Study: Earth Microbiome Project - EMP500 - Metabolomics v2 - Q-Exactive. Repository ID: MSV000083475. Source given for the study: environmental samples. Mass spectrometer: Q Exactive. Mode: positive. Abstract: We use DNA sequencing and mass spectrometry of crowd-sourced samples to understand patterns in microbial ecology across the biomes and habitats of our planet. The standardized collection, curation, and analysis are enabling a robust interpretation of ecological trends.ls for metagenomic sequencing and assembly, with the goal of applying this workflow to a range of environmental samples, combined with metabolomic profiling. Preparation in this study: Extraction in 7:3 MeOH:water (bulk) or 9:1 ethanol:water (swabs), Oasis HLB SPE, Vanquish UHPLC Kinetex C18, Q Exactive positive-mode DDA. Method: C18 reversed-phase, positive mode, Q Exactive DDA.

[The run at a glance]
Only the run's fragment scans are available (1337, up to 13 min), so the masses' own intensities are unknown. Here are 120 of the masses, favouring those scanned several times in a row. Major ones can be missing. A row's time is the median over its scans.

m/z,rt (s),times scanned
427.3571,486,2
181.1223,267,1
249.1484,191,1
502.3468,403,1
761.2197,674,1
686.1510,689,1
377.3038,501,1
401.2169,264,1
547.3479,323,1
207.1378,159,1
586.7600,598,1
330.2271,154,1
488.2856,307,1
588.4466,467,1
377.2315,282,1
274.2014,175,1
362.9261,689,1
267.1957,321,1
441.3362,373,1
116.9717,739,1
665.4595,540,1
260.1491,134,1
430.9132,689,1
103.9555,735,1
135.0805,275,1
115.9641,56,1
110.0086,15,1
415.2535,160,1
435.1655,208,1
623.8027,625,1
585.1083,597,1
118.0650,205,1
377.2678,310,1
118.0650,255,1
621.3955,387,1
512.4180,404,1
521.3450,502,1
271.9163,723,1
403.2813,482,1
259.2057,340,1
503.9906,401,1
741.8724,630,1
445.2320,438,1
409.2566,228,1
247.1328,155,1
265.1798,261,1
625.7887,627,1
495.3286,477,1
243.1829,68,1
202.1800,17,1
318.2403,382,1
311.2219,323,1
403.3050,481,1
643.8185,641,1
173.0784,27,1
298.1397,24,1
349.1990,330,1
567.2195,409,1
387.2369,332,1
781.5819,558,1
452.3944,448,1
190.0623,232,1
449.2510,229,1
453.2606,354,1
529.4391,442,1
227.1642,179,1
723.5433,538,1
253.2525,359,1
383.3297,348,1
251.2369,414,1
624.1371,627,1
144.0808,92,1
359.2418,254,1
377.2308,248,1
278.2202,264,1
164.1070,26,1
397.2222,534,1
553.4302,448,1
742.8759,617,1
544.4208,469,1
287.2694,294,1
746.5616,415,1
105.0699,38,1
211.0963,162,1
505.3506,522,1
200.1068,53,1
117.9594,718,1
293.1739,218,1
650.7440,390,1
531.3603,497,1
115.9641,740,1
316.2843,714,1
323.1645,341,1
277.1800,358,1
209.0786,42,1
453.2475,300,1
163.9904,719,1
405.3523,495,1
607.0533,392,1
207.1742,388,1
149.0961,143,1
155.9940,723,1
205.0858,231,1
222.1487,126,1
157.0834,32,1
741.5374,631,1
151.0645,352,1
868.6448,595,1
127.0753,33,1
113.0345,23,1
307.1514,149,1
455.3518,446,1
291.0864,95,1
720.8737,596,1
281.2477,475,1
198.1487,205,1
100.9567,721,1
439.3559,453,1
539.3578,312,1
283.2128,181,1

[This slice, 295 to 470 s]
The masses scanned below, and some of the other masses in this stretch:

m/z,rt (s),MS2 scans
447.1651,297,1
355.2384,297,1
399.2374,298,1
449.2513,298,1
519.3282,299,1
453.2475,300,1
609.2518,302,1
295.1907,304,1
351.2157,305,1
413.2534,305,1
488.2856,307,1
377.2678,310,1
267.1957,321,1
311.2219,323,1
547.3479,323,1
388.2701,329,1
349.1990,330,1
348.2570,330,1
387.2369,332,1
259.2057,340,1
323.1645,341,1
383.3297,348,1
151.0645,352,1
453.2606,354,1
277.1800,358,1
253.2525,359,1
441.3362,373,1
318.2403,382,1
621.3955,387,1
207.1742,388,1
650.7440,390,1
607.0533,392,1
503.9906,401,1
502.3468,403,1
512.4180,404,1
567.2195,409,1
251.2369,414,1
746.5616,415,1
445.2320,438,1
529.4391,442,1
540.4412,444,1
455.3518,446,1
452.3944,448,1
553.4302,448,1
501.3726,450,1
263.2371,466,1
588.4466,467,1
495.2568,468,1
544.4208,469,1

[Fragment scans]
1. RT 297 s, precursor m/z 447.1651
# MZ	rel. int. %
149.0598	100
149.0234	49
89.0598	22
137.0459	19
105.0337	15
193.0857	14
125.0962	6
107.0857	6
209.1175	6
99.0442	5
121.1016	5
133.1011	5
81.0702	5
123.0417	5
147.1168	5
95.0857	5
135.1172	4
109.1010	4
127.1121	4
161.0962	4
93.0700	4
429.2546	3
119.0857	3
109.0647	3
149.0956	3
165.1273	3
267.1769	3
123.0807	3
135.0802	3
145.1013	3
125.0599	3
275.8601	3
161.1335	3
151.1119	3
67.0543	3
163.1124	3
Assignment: C23H27O9+; most likely C23H26O9 as [M+H]+. No structure assigned. Likely class: Benzene and substituted derivatives. This scan alone may not settle the call.
Assigned peaks:
- 81.0702: C6H9+
- 89.0598: C4H9O2+
- 93.0700: C7H9+
- 95.0857: C7H11+
- 99.0442: C5H7O2+
- 105.0337: C7H5O+
- 107.0857: C8H11+
- 109.1010: C8H13+
- 121.1016: C9H13+
- 125.0962: C8H13O+
- 127.1121: C8H15O+
- 133.1011: C10H13+
- 135.1172: C10H15+
- 147.1168: C11H15+
- 149.0234: C8H5O3+
- 149.0598: C9H9O2+
- 161.0962: C11H13O+
- 193.0857: C11H13O3+
- 209.1175: C12H17O3+

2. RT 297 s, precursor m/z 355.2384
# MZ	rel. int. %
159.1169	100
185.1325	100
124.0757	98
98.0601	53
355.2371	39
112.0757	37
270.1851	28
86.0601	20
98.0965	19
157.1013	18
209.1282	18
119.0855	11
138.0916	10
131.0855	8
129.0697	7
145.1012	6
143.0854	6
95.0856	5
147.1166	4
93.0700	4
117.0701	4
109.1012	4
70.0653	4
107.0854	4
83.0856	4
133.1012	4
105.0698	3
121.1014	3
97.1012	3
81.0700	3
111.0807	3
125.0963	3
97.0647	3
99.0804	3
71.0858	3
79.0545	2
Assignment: Ion formula probably C22H31N2O2+. This scan alone may not settle the call.
Assigned peaks:
- 86.0601: C4H8NO+
- 93.0700: C7H9+
- 95.0856: C7H11+
- 98.0601: C5H8NO+
- 98.0965: C6H12N+
- 112.0757: C6H10NO+
- 117.0701: C9H9+
- 119.0855: C9H11+
- 124.0757: C7H10NO+
- 129.0697: C10H9+
- 131.0855: C10H11+
- 138.0916: C8H12NO+
- 143.0854: C11H11+
- 145.1012: C11H13+
- 147.1166: C11H15+
- 157.1013: C12H13+
- 159.1169: C12H15+
- 185.1325: C14H17+
- 209.1282: C11H17N2O2+
- 270.1851: C18H24NO+ loss of C4H7NO
- 355.2371: precursor

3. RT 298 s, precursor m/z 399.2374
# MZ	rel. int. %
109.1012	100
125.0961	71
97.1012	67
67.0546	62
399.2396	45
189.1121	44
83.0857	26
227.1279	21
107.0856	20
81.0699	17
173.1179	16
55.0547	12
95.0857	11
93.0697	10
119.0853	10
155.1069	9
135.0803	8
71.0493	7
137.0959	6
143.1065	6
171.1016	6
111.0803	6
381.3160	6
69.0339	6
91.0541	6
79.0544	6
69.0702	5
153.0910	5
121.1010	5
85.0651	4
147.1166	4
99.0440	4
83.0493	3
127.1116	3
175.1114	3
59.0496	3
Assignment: C21H35O7+; most likely C21H34O7 as [M+H]+. No structure assigned. This scan alone may not settle the call.
Assigned peaks:
- 55.0547: C4H7+
- 67.0546: C5H7+
- 69.0339: C4H5O+
- 69.0702: C5H9+
- 71.0493: C4H7O+
- 79.0544: C6H7+
- 81.0699: C6H9+
- 83.0857: C6H11+
- 85.0651: C5H9O+
- 91.0541: C7H7+
- 93.0697: C7H9+
- 95.0857: C7H11+
- 97.1012: C7H13+
- 107.0856: C8H11+
- 109.1012: C8H13+
- 111.0803: C7H11O+
- 119.0853: C9H11+
- 121.1010: C9H13+
- 125.0961: C8H13O+
- 135.0803: C9H11O+
- 137.0959: C9H13O+
- 143.1065: C8H15O2+
- 153.0910: C9H13O2+
- 155.1069: C9H15O2+
- 171.1016: C9H15O3+
- 173.1179: C9H17O3+
- 189.1121: C9H17O4+
- 227.1279: C12H19O4+
- 399.2396: precursor

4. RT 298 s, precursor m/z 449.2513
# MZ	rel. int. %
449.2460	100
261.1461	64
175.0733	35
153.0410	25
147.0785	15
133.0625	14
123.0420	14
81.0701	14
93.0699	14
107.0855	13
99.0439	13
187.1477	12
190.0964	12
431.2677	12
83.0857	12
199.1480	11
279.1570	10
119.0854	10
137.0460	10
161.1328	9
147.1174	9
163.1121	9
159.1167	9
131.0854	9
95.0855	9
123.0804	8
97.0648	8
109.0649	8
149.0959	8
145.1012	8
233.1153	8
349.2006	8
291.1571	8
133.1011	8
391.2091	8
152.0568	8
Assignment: Fragments with one fitting formula: 163.1121 C11H15O+, 161.1328 C12H17+, 159.1167 C12H15+, 149.0959 C10H13O+, 147.1174 C11H15+, 145.1012 C11H13+, 137.0460 C5H5N4O+, 133.1011 C10H13+, 131.0854 C10H11+, 123.0804 C8H11O+, 119.0854 C9H11+, 109.0649 C7H9O+, 107.0855 C8H11+, 99.0439 C5H7O2+, 97.0648 C6H9O+, 95.0855 C7H11+, 93.0699 C7H9+, 83.0857 C6H11+, 81.0701 C6H9+. No confident formula. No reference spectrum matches.

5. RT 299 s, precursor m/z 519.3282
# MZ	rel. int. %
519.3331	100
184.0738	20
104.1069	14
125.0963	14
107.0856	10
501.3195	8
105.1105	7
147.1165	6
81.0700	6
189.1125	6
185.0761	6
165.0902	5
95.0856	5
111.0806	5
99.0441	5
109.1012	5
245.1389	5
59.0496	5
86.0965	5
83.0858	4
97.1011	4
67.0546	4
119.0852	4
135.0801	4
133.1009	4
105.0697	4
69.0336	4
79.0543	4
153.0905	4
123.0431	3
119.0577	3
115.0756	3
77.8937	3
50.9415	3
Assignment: Fragments with one fitting formula: 147.1165 C11H15+, 135.0801 C9H11O+, 133.1009 C10H13+, 125.0963 C8H13O+, 119.0852 C9H11+, 115.0756 C6H11O2+, 111.0806 C7H11O+, 109.1012 C8H13+, 107.0856 C8H11+, 105.0697 C8H9+, 104.1069 C5H14NO+, 99.0441 C5H7O2+, 97.1011 C7H13+, 95.0856 C7H11+, 86.0965 C5H12N+, 83.0858 C6H11+, 81.0700 C6H9+, 79.0543 C6H7+, 69.0336 C4H5O+, 67.0546 C5H7+, 59.0496 C3H7O+. Possible markers: 104.1069 (choline). No confident formula. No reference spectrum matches.

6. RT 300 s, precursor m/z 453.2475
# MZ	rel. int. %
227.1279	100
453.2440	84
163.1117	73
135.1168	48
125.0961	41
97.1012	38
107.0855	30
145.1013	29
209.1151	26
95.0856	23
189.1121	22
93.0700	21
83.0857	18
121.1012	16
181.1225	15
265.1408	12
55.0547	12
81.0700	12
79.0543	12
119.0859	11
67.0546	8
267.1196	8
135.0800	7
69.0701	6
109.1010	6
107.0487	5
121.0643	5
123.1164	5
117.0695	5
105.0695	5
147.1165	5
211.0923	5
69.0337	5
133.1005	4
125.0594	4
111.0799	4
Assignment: The ion at 227.1279 would be the monomer if this is a proton-bound dimer. Candidate ion formulas, none certain: C24H37O8+ 0.53. Assuming C24H37O8+: peaks explained: 227.1279 C12H19O4+, 189.1121 C9H17O4+, 181.1225 C11H17O2+, 163.1117 C11H15O+, 147.1165 C11H15+, 145.1013 C11H13+, 135.1168 C10H15+, 135.0800 C9H11O+, 133.1005 C10H13+, 125.0961 C8H13O+, 125.0594 C7H9O2+, 123.1164 C9H15+, 121.1012 C9H13+, 121.0643 C8H9O+, 119.0859 C9H11+, 117.0695 C9H9+, 109.1010 C8H13+, 107.0855 C8H11+, 107.0487 C7H7O+, 105.0695 C8H9+, 97.1012 C7H13+, 95.0856 C7H11+, 93.0700 C7H9+, 83.0857 C6H11+, 81.0700 C6H9+, 79.0543 C6H7+, 69.0701 C5H9+, 69.0337 C4H5O+, 67.0546 C5H7+, 55.0547 C4H7+. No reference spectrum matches.

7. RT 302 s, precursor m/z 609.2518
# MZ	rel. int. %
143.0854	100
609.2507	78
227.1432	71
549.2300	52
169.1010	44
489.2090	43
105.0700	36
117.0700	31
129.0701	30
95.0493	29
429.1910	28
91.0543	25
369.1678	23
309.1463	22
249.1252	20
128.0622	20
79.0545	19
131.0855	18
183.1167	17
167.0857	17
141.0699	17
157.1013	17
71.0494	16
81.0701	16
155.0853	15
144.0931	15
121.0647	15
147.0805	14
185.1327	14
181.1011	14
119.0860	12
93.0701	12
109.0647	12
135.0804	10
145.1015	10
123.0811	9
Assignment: C28H42NaO13+; most likely C28H42O13 as [M+Na]+. No structure assigned.
Assigned peaks:
- 71.0494: C4H7O+
- 79.0545: C6H7+
- 81.0701: C6H9+
- 91.0543: C7H7+
- 93.0701: C7H9+
- 95.0493: C6H7O+
- 105.0700: C8H9+
- 109.0647: C7H9O+
- 117.0700: C9H9+
- 119.0860: C9H11+
- 121.0647: C8H9O+
- 123.0811: C8H11O+
- 128.0622: C10H8+•
- 129.0701: C10H9+
- 131.0855: C10H11+
- 135.0804: C9H11O+
- 141.0699: C11H9+
- 143.0854: C11H11+
- 144.0931: C11H12+•
- 145.1015: C11H13+
- 147.0805: C10H11O+
- 155.0853: C12H11+
- 157.1013: C12H13+
- 167.0857: C13H11+
- 169.1010: C13H13+
- 181.1011: C14H13+
- 183.1167: C14H15+
- 185.1327: C14H17+
- 227.1432: C16H19O+
- 249.1252: C16H18NaO+
- 309.1463: C18H22NaO3+
- 369.1678: C20H26NaO5+
- 489.2090: C24H34NaO9+
- 549.2300: C26H38NaO11+ loss of C2H4O2
- 609.2507: precursor

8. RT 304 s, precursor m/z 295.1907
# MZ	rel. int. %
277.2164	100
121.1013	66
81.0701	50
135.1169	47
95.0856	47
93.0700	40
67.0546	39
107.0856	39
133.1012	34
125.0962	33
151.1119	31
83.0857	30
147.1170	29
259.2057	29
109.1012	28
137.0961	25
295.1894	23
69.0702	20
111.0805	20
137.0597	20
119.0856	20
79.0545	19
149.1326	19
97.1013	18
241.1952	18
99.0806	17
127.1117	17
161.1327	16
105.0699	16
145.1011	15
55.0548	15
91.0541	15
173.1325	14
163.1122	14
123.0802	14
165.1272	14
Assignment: Ion formula C17H27O4+; adduct and structure open.
Assigned peaks:
- 55.0548: C4H7+
- 67.0546: C5H7+
- 69.0702: C5H9+
- 79.0545: C6H7+
- 81.0701: C6H9+
- 83.0857: C6H11+
- 91.0541: C7H7+
- 93.0700: C7H9+
- 95.0856: C7H11+
- 97.1013: C7H13+
- 99.0806: C6H11O+
- 105.0699: C8H9+
- 107.0856: C8H11+
- 109.1012: C8H13+
- 111.0805: C7H11O+
- 119.0856: C9H11+
- 121.1013: C9H13+
- 123.0802: C8H11O+
- 125.0962: C8H13O+
- 127.1117: C8H15O+
- 133.1012: C10H13+
- 135.1169: C10H15+
- 137.0597: C8H9O2+
- 137.0961: C9H13O+
- 145.1011: C11H13+
- 147.1170: C11H15+
- 149.1326: C11H17+
- 151.1119: C10H15O+
- 161.1327: C12H17+
- 163.1122: C11H15O+
- 165.1272: C11H17O+
- 173.1325: C13H17+
- 295.1894: precursor

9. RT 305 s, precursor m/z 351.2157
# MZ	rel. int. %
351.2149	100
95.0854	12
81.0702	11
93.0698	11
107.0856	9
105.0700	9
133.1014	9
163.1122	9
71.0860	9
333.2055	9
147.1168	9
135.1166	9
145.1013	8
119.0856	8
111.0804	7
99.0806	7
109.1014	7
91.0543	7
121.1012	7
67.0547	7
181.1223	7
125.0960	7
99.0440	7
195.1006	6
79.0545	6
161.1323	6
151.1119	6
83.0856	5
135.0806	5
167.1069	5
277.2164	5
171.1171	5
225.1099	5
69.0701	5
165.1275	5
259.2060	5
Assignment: Ion formula probably C18H32NaO5+.
Assigned peaks:
- 67.0547: C5H7+
- 69.0701: C5H9+
- 71.0860: C5H11+
- 79.0545: C6H7+
- 81.0702: C6H9+
- 83.0856: C6H11+
- 91.0543: C7H7+
- 93.0698: C7H9+
- 95.0854: C7H11+
- 99.0440: C5H7O2+
- 99.0806: C6H11O+
- 105.0700: C8H9+
- 107.0856: C8H11+
- 109.1014: C8H13+
- 111.0804: C7H11O+
- 119.0856: C9H11+
- 121.1012: C9H13+
- 125.0960: C8H13O+
- 133.1014: C10H13+
- 135.0806: C9H11O+
- 135.1166: C10H15+
- 145.1013: C11H13+
- 147.1168: C11H15+
- 151.1119: C10H15O+
- 161.1323: C12H17+
- 163.1122: C11H15O+
- 165.1275: C11H17O+
- 167.1069: C10H15O2+
- 171.1171: C13H15+
- 181.1223: C11H17O2+
- 195.1006: C11H15O3+
- 225.1099: C10H18NaO4+
- 259.2060: C18H27O+
- 277.2164: C18H29O2+
- 351.2149: precursor

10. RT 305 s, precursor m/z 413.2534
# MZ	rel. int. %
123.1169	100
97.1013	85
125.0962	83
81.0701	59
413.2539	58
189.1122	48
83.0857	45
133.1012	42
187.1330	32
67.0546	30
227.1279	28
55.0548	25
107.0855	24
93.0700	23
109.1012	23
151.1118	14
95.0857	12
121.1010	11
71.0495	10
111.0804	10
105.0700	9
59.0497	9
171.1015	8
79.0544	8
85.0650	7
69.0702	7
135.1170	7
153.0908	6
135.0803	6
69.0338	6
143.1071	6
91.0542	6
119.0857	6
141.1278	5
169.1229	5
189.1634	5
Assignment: Ion formula probably C22H37O7+.
Assigned peaks:
- 55.0548: C4H7+
- 59.0497: C3H7O+
- 67.0546: C5H7+
- 69.0338: C4H5O+
- 69.0702: C5H9+
- 71.0495: C4H7O+
- 79.0544: C6H7+
- 81.0701: C6H9+
- 83.0857: C6H11+
- 85.0650: C5H9O+
- 91.0542: C7H7+
- 93.0700: C7H9+
- 95.0857: C7H11+
- 97.1013: C7H13+
- 105.0700: C8H9+
- 107.0855: C8H11+
- 109.1012: C8H13+
- 111.0804: C7H11O+
- 119.0857: C9H11+
- 121.1010: C9H13+
- 123.1169: C9H15+
- 125.0962: C8H13O+
- 133.1012: C10H13+
- 135.0803: C9H11O+
- 135.1170: C10H15+
- 141.1278: C9H17O+
- 143.1071: C8H15O2+
- 151.1118: C10H15O+
- 153.0908: C9H13O2+
- 169.1229: C10H17O2+
- 171.1015: C9H15O3+
- 187.1330: C10H19O3+
- 189.1122: C9H17O4+
- 189.1634: C14H21+
- 227.1279: C12H19O4+
- 413.2539: precursor

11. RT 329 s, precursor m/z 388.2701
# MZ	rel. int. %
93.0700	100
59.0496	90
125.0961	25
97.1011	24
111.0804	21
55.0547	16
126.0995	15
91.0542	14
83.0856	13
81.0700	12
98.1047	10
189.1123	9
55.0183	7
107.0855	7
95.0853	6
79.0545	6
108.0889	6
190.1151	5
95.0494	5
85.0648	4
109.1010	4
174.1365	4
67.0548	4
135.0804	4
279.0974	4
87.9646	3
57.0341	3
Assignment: C20H38NO6+; most likely C20H34O6 as [M+NH4]+. No structure assigned.
Assigned peaks:
- 55.0183: C3H3O+
- 55.0547: C4H7+
- 59.0496: C3H7O+
- 67.0548: C5H7+
- 79.0545: C6H7+
- 81.0700: C6H9+
- 83.0856: C6H11+
- 85.0648: C5H9O+
- 91.0542: C7H7+
- 93.0700: C7H9+
- 95.0494: C6H7O+
- 95.0853: C7H11+
- 97.1011: C7H13+
- 107.0855: C8H11+
- 109.1010: C8H13+
- 111.0804: C7H11O+
- 125.0961: C8H13O+
- 189.1123: C9H17O4+

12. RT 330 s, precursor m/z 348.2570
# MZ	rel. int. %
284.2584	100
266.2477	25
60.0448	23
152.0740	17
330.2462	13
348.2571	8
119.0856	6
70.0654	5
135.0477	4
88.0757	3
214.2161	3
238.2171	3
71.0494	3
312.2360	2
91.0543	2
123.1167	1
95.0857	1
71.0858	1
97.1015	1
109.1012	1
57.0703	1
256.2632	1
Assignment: C18H38NO3S+; most likely C18H37NO3S as [M+H]+. No structure assigned.
Assigned peaks:
- 60.0448: C2H6NO+
- 70.0654: C4H8N+
- 119.0856: C9H11+
- 135.0477: C5H11O2S+
- 152.0740: C5H14NO2S+
- 266.2477: C17H32NO+
- 284.2584: C17H34NO2+ loss of CH4OS
- 330.2462: C18H36NO2S+ loss of H2O
- 348.2571: precursor

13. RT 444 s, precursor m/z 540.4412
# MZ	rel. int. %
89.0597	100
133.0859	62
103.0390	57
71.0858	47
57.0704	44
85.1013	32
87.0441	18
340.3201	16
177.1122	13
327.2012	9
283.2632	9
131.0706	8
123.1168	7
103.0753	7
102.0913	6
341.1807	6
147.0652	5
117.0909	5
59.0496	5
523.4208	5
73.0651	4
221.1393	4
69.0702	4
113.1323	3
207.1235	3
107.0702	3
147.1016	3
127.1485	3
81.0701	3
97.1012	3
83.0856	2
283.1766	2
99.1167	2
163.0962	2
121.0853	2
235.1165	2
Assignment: Fragments with one fitting formula: 147.0652 C6H11O4+, 133.0859 C6H13O3+, 131.0706 C6H11O3+, 123.1168 C9H15+, 103.0753 C5H11O2+, 103.0390 C4H7O3+, 102.0913 C5H12NO+, 89.0597 C4H9O2+, 87.0441 C4H7O2+, 85.1013 C6H13+, 71.0858 C5H11+, 57.0704 C4H9+. Possible markers: 133.0859 (polyethylene glycol unit), 89.0597 (polyethylene glycol unit). No confident formula. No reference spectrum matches.

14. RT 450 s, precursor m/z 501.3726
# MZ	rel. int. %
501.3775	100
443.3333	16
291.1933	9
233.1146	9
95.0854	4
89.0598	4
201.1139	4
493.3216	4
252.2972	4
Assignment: Fragments with one fitting formula: 95.0854 C7H11+, 89.0598 C4H9O2+. Possible markers: 89.0598 (polyethylene glycol unit). No confident formula. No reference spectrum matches.

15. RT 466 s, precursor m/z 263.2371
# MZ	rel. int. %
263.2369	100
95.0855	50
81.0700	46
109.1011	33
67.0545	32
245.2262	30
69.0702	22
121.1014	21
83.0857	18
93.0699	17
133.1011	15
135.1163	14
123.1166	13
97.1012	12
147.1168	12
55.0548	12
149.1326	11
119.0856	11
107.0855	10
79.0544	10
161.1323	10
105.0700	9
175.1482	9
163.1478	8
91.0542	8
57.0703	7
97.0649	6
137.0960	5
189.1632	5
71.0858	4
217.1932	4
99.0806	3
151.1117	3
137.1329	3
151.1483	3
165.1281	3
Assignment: Ion formula C18H31O+; adduct and structure open. Likely class: Fatty Acyls.
Assigned peaks:
- 55.0548: C4H7+
- 57.0703: C4H9+
- 67.0545: C5H7+
- 69.0702: C5H9+
- 71.0858: C5H11+
- 79.0544: C6H7+
- 81.0700: C6H9+
- 83.0857: C6H11+
- 91.0542: C7H7+
- 93.0699: C7H9+
- 95.0855: C7H11+
- 97.0649: C6H9O+
- 97.1012: C7H13+
- 99.0806: C6H11O+
- 105.0700: C8H9+
- 107.0855: C8H11+
- 109.1011: C8H13+
- 119.0856: C9H11+
- 121.1014: C9H13+
- 123.1166: C9H15+
- 133.1011: C10H13+
- 135.1163: C10H15+
- 137.0960: C9H13O+
- 137.1329: C10H17+
- 147.1168: C11H15+
- 149.1326: C11H17+
- 151.1117: C10H15O+
- 151.1483: C11H19+
- 161.1323: C12H17+
- 163.1478: C12H19+
- 165.1281: C11H17O+ loss of C7H14
- 175.1482: C13H19+ loss of C5H12O
- 189.1632: C14H21+ loss of C4H10O
- 245.2262: C18H29+ loss of H2O
- 263.2369: precursor

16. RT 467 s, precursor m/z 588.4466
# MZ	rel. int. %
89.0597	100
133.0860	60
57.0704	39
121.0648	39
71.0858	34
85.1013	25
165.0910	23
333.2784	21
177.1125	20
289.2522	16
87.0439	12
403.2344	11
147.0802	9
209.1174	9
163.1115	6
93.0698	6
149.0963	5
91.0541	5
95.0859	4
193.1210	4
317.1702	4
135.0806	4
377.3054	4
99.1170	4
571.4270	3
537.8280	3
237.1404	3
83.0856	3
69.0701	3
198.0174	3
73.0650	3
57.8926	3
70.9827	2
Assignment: Tentatively CCCCCCCCCCCCc1ccc(OCCOCCOCCOCCOCCOCCOCCO)cc1 or a related isomer (C32H58O8, [M+NH4]+).
Chance of each structure for C32H58O8 [M+NH4]+:
- CCCCCCCCCCCCc1ccc(OCCOCCOCCOCCOCCOCCOCCO)cc1 (0.09)
- CCCCCCCCCCC(C)c1ccc(OCCOCCOCCOCCOCCOCCOCCO)cc1 (in silico) (0.03)
- something else (0.88)
Assigned peaks:
- 57.0704: C4H9+
- 71.0858: C5H11+
- 85.1013: C6H13+
- 87.0439: C4H7O2+
- 91.0541: C7H7+
- 93.0698: C7H9+
- 95.0859: C7H11+
- 121.0648: C8H9O+
- 147.0802: C10H11O+
- 149.0963: C10H13O+
- 163.1115: C11H15O+
- 165.0910: C10H13O2+
- 209.1174: C12H17O3+
- 289.2522: C20H33O+

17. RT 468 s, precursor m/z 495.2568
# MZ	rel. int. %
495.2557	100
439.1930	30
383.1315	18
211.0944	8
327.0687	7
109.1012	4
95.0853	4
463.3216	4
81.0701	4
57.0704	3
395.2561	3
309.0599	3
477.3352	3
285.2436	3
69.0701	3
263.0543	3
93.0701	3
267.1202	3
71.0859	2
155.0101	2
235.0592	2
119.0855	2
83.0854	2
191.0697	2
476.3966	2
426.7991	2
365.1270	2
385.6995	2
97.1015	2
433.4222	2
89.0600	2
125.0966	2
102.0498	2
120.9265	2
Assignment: C24H40NaO9+; most likely C24H40O9 as [M+Na]+. No structure assigned. This ion alone may not settle the call.
Assigned peaks:
- 57.0704: C4H9+
- 69.0701: C5H9+
- 71.0859: C5H11+
- 81.0701: C6H9+
- 83.0854: C6H11+
- 89.0600: C4H9O2+
- 93.0701: C7H9+
- 95.0853: C7H11+
- 97.1015: C7H13+
- 109.1012: C8H13+
- 119.0855: C9H11+
- 125.0966: C8H13O+
- 191.0697: C11H11O3+
- 211.0944: C9H16NaO4+
- 235.0592: C12H11O5+
- 263.0543: C13H11O6+
- 267.1202: C12H20NaO5+
- 327.0687: C12H16NaO9+
- 383.1315: C16H24NaO9+
- 439.1930: C20H32NaO9+ loss of C4H8
- 495.2557: precursor

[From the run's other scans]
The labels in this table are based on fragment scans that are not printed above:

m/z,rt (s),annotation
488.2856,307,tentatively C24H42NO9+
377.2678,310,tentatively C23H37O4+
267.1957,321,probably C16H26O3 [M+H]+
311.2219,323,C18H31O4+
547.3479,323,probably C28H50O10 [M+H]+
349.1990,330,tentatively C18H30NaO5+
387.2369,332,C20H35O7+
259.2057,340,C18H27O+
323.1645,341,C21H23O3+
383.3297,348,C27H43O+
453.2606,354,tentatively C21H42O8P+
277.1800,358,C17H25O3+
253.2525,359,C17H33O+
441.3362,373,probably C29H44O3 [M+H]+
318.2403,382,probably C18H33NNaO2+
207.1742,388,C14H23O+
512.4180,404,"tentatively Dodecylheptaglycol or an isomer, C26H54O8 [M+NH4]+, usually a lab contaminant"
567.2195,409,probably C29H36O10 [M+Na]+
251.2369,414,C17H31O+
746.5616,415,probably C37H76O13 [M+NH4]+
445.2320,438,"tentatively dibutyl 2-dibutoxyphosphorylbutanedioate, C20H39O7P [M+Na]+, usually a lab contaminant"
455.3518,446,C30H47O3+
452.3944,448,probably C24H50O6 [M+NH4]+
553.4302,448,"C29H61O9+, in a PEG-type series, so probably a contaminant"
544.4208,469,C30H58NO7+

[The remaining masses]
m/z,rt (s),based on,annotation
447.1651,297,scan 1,probably C23H26O9 [M+H]+
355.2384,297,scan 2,tentatively C22H31N2O2+
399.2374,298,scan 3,probably C21H34O7 [M+H]+
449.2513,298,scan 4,unknown
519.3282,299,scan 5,unknown
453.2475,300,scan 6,unknown
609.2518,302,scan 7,probably C28H42O13 [M+Na]+
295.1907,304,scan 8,C17H27O4+
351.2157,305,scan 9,tentatively C18H32NaO5+
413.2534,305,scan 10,tentatively C22H37O7+
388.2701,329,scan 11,probably C20H34O6 [M+NH4]+
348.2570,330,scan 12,probably C18H37NO3S [M+H]+
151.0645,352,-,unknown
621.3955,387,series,"probably an ethoxylated polymer, one of a series with steps of C2H4O"
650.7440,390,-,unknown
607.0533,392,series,"probably an ethoxylated polymer, one of a series with steps of C2H4O"
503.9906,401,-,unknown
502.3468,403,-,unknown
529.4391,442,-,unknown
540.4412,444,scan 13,unknown
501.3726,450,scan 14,unknown
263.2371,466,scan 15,C18H31O+
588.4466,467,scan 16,"tentatively CCCCCCCCCCCCc1ccc(OCCOCCOCCOCCOCCOCCOCCO)cc1 or an isomer, C32H58O8 [M+NH4]+, usually a lab contaminant"
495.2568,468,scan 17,probably C24H40O9 [M+Na]+